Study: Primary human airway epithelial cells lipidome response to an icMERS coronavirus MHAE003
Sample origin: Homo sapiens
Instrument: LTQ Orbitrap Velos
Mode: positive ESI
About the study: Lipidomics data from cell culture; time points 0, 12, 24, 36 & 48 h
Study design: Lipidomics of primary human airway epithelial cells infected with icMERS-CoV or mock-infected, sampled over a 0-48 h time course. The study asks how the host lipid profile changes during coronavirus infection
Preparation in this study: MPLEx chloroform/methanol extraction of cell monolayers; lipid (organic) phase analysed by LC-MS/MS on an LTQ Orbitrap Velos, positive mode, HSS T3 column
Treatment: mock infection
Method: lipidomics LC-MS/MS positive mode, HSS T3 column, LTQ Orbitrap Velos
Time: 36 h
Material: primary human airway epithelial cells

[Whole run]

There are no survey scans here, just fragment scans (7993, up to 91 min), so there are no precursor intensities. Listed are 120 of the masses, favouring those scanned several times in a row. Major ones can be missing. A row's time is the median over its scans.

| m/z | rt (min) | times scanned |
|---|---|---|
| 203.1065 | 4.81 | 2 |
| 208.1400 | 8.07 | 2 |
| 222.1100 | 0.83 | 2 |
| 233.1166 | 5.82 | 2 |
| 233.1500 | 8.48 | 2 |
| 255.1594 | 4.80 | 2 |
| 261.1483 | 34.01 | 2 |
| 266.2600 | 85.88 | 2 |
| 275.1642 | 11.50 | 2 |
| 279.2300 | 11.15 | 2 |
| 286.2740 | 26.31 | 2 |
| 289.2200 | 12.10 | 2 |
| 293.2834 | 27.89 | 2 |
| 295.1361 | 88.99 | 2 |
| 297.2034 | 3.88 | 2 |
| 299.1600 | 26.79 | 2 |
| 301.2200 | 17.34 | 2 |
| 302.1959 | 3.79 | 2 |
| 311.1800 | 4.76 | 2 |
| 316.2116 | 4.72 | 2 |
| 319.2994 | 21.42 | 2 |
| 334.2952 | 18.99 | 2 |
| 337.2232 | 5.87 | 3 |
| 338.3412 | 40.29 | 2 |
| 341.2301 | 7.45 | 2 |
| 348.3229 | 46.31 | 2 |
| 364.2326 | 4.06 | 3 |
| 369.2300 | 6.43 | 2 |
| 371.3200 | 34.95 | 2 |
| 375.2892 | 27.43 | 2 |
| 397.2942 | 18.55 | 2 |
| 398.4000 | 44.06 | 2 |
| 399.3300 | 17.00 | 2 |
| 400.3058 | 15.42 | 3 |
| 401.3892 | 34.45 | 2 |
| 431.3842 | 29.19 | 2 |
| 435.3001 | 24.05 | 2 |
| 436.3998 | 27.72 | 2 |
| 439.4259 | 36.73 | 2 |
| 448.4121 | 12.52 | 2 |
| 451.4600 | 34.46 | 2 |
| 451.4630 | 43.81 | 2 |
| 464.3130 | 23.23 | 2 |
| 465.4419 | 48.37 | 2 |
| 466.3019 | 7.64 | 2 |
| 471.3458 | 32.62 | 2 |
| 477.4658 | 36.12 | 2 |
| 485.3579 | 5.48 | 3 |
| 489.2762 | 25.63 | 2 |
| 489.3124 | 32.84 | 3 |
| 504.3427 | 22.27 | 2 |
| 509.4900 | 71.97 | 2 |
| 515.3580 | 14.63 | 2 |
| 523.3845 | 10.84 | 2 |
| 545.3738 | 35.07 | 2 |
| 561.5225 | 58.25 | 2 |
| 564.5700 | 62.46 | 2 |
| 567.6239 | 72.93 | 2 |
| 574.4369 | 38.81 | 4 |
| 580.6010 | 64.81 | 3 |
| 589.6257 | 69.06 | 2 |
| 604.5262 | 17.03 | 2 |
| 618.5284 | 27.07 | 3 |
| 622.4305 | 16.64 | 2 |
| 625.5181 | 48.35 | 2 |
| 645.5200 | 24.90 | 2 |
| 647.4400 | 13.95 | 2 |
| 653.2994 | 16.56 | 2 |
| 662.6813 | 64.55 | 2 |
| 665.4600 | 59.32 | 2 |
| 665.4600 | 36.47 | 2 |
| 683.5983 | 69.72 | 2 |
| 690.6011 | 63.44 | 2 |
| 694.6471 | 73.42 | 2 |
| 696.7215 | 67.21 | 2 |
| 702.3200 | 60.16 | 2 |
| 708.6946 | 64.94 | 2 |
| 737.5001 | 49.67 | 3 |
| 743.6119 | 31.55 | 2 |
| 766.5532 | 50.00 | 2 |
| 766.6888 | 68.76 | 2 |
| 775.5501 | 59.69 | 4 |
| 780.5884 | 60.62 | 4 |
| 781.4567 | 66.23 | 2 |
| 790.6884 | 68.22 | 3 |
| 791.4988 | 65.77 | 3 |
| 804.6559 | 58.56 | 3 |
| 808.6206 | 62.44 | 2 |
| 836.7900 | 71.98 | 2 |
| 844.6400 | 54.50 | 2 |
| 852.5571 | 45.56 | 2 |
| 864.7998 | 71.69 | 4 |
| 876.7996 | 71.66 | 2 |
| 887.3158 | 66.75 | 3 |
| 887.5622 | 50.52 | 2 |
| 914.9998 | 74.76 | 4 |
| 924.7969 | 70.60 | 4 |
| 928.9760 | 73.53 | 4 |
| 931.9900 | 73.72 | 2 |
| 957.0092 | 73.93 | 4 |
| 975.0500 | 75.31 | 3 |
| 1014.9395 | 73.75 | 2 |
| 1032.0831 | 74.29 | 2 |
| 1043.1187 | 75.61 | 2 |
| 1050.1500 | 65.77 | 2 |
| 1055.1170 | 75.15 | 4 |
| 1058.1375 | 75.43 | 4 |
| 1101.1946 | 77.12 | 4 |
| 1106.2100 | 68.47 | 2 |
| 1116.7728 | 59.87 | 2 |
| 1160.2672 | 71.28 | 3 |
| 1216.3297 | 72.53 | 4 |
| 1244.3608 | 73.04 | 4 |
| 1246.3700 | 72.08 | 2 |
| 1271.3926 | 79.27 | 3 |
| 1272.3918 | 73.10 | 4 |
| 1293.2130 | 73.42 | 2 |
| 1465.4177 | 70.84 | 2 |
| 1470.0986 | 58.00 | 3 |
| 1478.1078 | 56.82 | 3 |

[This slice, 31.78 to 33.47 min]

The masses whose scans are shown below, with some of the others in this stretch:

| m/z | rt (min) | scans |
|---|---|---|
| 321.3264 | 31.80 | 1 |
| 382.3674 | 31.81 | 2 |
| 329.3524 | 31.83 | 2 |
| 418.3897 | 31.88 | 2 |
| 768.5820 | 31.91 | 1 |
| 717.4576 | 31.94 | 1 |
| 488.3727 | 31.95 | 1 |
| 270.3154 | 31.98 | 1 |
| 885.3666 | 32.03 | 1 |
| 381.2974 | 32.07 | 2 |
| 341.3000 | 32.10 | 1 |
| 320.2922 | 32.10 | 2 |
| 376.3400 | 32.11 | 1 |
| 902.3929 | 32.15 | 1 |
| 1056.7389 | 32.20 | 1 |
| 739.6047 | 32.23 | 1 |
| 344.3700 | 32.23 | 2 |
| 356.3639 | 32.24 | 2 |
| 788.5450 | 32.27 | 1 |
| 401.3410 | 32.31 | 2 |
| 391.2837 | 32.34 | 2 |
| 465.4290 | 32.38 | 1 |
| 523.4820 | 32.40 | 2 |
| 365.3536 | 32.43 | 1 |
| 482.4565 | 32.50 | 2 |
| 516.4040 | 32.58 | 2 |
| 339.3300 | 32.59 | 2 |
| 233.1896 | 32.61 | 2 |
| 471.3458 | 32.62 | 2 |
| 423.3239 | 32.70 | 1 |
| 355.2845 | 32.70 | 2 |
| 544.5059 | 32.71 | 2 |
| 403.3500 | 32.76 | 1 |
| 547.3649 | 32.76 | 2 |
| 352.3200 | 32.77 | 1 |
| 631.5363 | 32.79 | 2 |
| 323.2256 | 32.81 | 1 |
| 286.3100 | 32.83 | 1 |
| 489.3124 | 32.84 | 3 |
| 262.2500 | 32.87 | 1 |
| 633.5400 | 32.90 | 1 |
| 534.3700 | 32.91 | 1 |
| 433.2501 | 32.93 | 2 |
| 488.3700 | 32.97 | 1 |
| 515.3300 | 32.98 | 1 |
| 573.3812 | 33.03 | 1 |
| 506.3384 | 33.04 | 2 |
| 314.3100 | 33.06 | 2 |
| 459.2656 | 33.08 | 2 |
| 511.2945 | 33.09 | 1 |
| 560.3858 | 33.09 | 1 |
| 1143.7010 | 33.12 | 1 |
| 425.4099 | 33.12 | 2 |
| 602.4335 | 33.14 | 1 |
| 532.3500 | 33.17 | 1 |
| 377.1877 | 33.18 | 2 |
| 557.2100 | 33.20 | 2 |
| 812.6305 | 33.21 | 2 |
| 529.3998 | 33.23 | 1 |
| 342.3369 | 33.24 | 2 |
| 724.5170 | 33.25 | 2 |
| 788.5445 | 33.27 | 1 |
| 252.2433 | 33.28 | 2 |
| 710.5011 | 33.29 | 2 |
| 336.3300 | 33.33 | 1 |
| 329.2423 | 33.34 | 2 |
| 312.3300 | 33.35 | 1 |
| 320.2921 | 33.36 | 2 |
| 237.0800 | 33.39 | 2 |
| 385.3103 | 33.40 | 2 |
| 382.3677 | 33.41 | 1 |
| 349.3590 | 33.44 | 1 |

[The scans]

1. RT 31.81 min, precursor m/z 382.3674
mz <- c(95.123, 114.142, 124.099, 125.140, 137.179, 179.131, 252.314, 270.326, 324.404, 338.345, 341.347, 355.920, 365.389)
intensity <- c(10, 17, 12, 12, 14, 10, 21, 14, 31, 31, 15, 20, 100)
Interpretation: Ion formula C24H48NO2+; adduct and structure open. This scan alone may not settle the call. Some main peaks are unassigned, so the spectrum may be mixed.

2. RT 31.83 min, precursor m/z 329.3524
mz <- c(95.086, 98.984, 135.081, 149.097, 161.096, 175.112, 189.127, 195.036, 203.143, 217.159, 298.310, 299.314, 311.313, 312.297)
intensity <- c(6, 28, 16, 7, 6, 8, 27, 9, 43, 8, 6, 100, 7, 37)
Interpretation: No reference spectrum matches. No formula scored well. Fragments with one fitting formula: 95.086 C7H11+.

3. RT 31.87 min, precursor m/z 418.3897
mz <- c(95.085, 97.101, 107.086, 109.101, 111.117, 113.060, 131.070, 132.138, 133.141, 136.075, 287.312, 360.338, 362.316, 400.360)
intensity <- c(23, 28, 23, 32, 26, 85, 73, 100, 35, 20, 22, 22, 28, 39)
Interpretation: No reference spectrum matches. Ranked ion formulas (unconfirmed): C24H52NO4+, score 0.17. Fragments with one fitting formula: 132.138 C7H18NO+, 111.117 C8H15+, 109.101 C8H13+, 107.086 C8H11+, 97.101 C7H13+, 95.085 C7H11+.

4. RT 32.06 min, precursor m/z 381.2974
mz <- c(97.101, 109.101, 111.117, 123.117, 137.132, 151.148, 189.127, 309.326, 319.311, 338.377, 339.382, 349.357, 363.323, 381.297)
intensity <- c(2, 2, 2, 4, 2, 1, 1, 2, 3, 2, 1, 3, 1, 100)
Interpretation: Ion formula probably C21H42NaO4+. (p = 0.78).
Peak assignments: 97.101 C7H13+ | 109.101 C8H13+ | 111.117 C8H15+ | 123.117 C9H15+ | 137.132 C10H17+ | 151.148 C11H19+ | 381.297 C21H42NaO4+ precursor

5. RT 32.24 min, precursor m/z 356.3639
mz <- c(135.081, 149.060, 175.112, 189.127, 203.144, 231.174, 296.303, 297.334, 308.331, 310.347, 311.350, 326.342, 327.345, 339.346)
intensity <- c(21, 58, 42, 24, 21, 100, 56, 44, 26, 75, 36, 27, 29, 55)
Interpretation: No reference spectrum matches. No formula scored well.

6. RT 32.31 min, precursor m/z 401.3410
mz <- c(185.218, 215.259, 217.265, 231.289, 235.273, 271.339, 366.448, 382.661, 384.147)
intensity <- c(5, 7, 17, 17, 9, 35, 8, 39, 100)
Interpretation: Ion formula C27H45O2+; adduct and structure open. This scan alone may not settle the call. Some main peaks are unassigned, so the spectrum may be mixed.

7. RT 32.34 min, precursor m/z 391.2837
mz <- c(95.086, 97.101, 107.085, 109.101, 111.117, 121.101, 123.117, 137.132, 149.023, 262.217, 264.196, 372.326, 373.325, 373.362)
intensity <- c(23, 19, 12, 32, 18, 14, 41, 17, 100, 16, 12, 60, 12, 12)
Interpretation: Ion formula probably C24H39O4+. (p = 0.73).
Peak assignments: 95.086 C7H11+ | 97.101 C7H13+ | 107.085 C8H11+ | 109.101 C8H13+ | 111.117 C8H15+ | 121.101 C9H13+ | 123.117 C9H15+ | 137.132 C10H17+ | 149.023 C8H5O3+

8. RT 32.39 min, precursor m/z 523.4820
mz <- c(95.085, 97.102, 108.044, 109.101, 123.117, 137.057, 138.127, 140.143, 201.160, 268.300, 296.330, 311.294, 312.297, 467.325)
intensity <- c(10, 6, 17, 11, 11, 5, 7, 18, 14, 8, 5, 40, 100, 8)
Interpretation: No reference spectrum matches. No formula scored well. Fragments with one fitting formula: 140.143 C9H18N+, 123.117 C9H15+, 109.101 C8H13+, 97.102 C7H13+, 95.085 C7H11+.

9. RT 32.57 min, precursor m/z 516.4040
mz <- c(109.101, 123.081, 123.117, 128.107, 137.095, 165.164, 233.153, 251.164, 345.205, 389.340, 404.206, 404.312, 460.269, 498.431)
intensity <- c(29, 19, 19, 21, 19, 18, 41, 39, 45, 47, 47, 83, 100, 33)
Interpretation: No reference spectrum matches. No formula scored well. Fragments with one fitting formula: 165.164 C12H21+, 123.117 C9H15+, 109.101 C8H13+.

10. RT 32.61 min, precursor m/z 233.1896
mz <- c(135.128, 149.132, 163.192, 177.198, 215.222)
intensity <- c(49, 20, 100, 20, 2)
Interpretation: Ion formula C16H25O+; adduct and structure open. This scan alone may not settle the call. Some main peaks are unassigned, so the spectrum may be mixed.

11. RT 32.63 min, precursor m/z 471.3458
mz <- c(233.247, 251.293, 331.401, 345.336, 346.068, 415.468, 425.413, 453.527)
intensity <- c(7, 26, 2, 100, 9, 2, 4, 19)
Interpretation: Ion formula C30H47O4+; adduct and structure open. This scan alone may not settle the call.

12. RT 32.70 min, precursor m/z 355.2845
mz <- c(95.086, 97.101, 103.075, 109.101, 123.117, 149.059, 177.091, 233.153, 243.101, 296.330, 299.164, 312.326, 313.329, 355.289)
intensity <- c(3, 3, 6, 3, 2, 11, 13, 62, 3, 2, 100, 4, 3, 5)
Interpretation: Ion formula probably C21H39O4+. This scan alone may not settle the call.

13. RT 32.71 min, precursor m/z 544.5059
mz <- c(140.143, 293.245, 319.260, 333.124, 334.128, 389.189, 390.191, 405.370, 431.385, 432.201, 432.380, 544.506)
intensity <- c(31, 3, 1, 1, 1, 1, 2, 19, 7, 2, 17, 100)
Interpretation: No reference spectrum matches. Ranked ion formulas (unconfirmed): C36H66NO2+, score 0.83. Top candidate: [M+H]+ of C36H65NO2. Assuming C36H66NO2+: fragments: 432.380 C28H50NO2+, 431.385 C29H51O2+, 405.370 C27H49O2+, 293.245 C19H33O2+, 140.143 C9H18N+.

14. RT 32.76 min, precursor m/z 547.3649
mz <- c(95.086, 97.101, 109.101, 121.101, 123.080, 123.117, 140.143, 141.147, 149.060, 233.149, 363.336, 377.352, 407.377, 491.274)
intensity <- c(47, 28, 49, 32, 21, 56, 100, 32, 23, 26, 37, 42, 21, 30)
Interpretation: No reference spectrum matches. No formula scored well. Fragments with one fitting formula: 140.143 C9H18N+, 123.117 C9H15+, 121.101 C9H13+, 109.101 C8H13+, 97.101 C7H13+, 95.086 C7H11+.

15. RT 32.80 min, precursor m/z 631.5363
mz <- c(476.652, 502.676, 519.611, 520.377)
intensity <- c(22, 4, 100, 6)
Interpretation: Likely inorganic or metal-containing ion. This scan alone may not settle the call. (p = 0.78)

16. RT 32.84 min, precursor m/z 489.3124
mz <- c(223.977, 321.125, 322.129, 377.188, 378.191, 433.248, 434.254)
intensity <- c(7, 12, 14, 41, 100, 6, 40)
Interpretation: Ion formula C29H46O4P+; adduct and structure open. This scan alone may not settle the call. Some main peaks are unassigned, so the spectrum may be mixed.

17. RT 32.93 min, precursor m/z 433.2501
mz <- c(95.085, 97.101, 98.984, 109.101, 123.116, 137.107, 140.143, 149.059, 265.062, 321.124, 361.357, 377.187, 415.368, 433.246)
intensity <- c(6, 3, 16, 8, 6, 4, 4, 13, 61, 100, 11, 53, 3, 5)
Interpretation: Ion C25H38O4P+, likely [M+H]+ of C25H37O4P; structure open. (p = 0.82).
Peak assignments: 95.085 C7H11+ | 98.984 H4O4P+ | 109.101 C8H13+ | 123.116 C9H15+ | 265.062 C13H14O4P+ | 321.124 C17H22O4P+ | 377.187 C21H30O4P+ | 433.246 C25H38O4P+ precursor

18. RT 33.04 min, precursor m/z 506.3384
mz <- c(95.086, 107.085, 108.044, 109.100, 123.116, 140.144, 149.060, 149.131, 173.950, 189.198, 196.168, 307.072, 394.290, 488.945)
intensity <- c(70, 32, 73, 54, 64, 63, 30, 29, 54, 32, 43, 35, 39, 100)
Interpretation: Ion formula probably C29H49NO4P+. This ion alone may not settle the call. (p = 0.64).
Peak assignments: 95.086 C7H11+ | 107.085 C8H11+ | 109.100 C8H13+ | 123.116 C9H15+ | 149.131 C11H17+

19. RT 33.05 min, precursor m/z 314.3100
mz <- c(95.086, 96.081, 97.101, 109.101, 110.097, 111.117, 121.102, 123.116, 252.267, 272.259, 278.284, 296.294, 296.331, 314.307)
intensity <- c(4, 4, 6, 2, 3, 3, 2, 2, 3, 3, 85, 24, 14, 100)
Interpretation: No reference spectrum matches. No formula scored well. Fragments with one fitting formula: 97.101 C7H13+, 95.086 C7H11+.

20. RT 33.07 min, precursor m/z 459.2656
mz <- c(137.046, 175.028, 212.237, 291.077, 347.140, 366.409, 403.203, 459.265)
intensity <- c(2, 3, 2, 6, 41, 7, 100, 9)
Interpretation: Ion formula probably C27H40O4P+. (p = 0.54).
Peak assignments: 291.077 C15H16O4P+ | 347.140 C19H24O4P+ | 403.203 C23H32O4P+ | 459.265 C27H40O4P+ precursor

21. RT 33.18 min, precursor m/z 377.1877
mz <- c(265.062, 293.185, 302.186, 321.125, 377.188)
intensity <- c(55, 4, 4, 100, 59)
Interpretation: Ion formula probably C21H30O4P+. (p = 0.65).
Peak assignments: 265.062 C13H14O4P+ | 321.125 C17H22O4P+ | 377.188 C21H30O4P+ precursor
Ranked candidates for C21H29O4P [M+H]+: bis(4-tert-butylphenyl) methyl phosphate, COP(=O)(Oc1ccc(C(C)(C)C)cc1)Oc1ccc(C(C)(C)C)cc1 10% | bis(2-tert-butylphenyl) methyl phosphate, COP(=O)(Oc1ccccc1C(C)(C)C)Oc1ccccc1C(C)(C)C 4% | other 86%

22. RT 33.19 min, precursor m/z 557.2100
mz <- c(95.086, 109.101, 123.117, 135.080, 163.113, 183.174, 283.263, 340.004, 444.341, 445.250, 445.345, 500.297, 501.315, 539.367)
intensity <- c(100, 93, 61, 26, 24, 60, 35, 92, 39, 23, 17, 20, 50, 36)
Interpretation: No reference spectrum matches. No formula scored well. Fragments with one fitting formula: 163.113 C11H15O+, 123.117 C9H15+, 109.101 C8H13+, 95.086 C7H11+.

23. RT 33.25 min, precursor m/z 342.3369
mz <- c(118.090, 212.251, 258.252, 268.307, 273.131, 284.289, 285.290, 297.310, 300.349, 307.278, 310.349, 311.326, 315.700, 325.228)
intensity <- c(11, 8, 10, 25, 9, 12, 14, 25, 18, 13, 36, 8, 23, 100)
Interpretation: Ion formula C21H44NO2+; adduct and structure open. This scan alone may not settle the call. Some main peaks are unassigned, so the spectrum may be mixed.

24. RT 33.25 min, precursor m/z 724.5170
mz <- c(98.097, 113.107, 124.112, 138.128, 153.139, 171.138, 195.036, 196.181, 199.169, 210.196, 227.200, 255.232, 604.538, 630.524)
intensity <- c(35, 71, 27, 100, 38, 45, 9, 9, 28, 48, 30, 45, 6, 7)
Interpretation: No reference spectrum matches. No formula scored well. Fragments with one fitting formula: 153.139 C9H17N2+, 138.128 C9H16N+, 124.112 C8H14N+, 113.107 C6H13N2+, 98.097 C6H12N+.

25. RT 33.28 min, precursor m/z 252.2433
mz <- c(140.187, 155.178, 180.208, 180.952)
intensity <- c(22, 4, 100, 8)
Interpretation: Ion formula C15H30N3+; adduct and structure open. This scan alone may not settle the call. Some main peaks are unassigned, so the spectrum may be mixed.

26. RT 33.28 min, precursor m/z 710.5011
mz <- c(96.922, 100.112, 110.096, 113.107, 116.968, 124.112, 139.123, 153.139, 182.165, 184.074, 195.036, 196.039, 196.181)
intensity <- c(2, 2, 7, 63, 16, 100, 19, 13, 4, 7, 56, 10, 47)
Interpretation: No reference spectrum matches. No formula scored well. Fragments with one fitting formula: 153.139 C9H17N2+, 139.123 C8H15N2+, 124.112 C8H14N+, 113.107 C6H13N2+, 110.096 C7H12N+.

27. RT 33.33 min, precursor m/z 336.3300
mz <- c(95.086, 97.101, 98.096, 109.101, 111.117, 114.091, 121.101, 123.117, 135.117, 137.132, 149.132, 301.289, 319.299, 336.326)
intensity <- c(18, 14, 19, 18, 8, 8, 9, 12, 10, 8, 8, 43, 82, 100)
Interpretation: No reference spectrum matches. No formula scored well. Fragments with one fitting formula: 135.117 C10H15+, 123.117 C9H15+, 121.101 C9H13+, 111.117 C8H15+, 109.101 C8H13+, 98.096 C6H12N+, 97.101 C7H13+, 95.086 C7H11+.

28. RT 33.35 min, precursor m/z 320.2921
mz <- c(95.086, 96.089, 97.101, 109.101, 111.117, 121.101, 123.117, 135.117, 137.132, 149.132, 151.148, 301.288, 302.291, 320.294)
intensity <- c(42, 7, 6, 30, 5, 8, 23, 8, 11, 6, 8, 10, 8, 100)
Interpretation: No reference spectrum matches. Ranked ion formulas (unconfirmed): C21H38NO+, score 0.18. Fragments with one fitting formula: 151.148 C11H19+, 149.132 C11H17+, 137.132 C10H17+, 135.117 C10H15+, 123.117 C9H15+, 111.117 C8H15+, 109.101 C8H13+, 97.101 C7H13+, 95.086 C7H11+.

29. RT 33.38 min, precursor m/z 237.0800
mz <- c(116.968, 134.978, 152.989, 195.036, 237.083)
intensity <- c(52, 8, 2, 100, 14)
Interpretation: Likely inorganic or metal-containing ion. (p = 0.93)

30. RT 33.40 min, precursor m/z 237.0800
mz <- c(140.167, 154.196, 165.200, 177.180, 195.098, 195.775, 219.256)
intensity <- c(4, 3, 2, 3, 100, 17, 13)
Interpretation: Ion formula probably C10H13N4OS+. This scan alone may not settle the call. Some main peaks are unassigned, so the spectrum may be mixed.

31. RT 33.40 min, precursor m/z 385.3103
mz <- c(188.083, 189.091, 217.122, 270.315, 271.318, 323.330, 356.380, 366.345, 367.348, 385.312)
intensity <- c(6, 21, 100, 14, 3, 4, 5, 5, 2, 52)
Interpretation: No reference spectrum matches. Ranked ion formulas (unconfirmed): C26H41O2+, score 0.48.

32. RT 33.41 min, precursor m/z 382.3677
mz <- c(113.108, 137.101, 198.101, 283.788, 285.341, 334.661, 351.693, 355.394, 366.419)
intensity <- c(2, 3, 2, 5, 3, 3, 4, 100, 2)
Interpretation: Ion formula probably C24H48NO2+. Some main peaks are unassigned, so the spectrum may be mixed.

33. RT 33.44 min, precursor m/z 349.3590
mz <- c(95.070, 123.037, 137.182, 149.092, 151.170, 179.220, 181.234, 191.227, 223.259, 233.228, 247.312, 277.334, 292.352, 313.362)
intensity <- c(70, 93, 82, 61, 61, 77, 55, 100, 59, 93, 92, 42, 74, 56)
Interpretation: Ion formula probably C23H45N2+. This scan alone may not settle the call. Some main peaks are unassigned, so the spectrum may be mixed.

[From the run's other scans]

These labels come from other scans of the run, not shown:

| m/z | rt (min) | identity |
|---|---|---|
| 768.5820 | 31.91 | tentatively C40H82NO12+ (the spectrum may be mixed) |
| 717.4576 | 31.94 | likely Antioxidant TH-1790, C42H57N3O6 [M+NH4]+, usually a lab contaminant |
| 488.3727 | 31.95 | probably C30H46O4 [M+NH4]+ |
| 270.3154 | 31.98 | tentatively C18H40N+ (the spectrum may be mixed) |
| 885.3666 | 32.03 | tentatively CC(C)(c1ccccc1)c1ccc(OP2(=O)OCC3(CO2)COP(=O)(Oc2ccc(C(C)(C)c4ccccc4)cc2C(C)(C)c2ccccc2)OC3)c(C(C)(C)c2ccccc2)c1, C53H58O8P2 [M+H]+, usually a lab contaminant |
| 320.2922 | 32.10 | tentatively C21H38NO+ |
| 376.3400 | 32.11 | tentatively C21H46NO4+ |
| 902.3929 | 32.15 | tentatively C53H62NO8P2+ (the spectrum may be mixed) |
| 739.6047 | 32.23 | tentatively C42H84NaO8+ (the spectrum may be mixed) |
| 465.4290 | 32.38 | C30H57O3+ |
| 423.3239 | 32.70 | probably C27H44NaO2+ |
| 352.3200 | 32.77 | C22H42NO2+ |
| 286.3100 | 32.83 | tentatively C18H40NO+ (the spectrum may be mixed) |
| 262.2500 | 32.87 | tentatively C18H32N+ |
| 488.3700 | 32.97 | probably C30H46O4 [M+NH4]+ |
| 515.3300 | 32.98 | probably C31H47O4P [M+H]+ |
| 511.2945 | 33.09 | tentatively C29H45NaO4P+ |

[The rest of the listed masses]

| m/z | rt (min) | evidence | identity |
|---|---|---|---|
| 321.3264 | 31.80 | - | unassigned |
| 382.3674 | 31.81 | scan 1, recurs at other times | probably C24H48NO2+ (the spectrum may be mixed) (perhaps background, or a peak's tail) |
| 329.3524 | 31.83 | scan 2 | unassigned |
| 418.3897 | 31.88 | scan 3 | unassigned |
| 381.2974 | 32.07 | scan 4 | tentatively C21H42NaO4+ |
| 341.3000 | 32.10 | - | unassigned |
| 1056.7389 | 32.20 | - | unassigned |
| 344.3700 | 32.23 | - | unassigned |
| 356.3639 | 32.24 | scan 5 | unassigned |
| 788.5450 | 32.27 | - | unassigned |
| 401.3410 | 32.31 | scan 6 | probably C27H45O2+ (the spectrum may be mixed) |
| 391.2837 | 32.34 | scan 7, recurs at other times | tentatively C24H39O4+ (perhaps background, or a peak's tail) |
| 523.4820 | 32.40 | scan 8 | unassigned |
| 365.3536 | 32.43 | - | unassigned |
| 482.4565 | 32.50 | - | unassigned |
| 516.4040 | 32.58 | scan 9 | unassigned |
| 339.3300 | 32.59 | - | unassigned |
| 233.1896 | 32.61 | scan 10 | probably C16H25O+ (the spectrum may be mixed) |
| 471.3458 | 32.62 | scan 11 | probably C30H47O4+ |
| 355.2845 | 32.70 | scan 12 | tentatively C21H39O4+ |
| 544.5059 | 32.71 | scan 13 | unassigned |
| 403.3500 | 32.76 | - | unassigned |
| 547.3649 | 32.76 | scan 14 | unassigned |
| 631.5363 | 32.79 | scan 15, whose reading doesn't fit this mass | unassigned |
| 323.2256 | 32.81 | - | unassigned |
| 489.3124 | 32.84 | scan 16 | probably C29H46O4P+ (the spectrum may be mixed) |
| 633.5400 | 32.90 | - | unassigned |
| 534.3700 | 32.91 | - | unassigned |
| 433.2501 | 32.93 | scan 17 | probably C25H37O4P [M+H]+ |
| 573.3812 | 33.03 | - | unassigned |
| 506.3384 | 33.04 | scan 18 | tentatively C29H49NO4P+ |
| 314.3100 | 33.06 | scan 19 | unassigned |
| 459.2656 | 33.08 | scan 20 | tentatively C27H40O4P+ |
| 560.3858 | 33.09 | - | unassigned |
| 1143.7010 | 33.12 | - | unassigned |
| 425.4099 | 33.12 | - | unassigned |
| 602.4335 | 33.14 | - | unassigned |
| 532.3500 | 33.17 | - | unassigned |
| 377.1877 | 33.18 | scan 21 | tentatively C21H30O4P+ |
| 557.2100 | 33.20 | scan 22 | unassigned |
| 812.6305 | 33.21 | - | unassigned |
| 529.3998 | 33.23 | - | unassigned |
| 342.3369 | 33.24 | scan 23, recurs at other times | probably C21H44NO2+ (the spectrum may be mixed) (perhaps background, or a peak's tail) |
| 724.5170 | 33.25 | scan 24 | unassigned |
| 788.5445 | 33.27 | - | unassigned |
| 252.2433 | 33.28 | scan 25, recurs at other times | probably C15H30N3+ (the spectrum may be mixed) (perhaps background, or a peak's tail) |
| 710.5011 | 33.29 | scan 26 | unassigned |
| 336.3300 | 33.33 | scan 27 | unassigned |
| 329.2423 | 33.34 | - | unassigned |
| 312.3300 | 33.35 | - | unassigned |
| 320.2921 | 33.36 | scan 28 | unassigned |
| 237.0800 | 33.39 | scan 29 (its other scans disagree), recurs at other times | probably an inorganic or metal-containing ion (perhaps background, or a peak's tail) |
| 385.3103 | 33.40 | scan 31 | unassigned |
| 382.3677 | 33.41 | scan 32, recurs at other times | tentatively C24H48NO2+ (the spectrum may be mixed) (perhaps background, or a peak's tail) |
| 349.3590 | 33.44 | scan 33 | tentatively C23H45N2+ (the spectrum may be mixed) |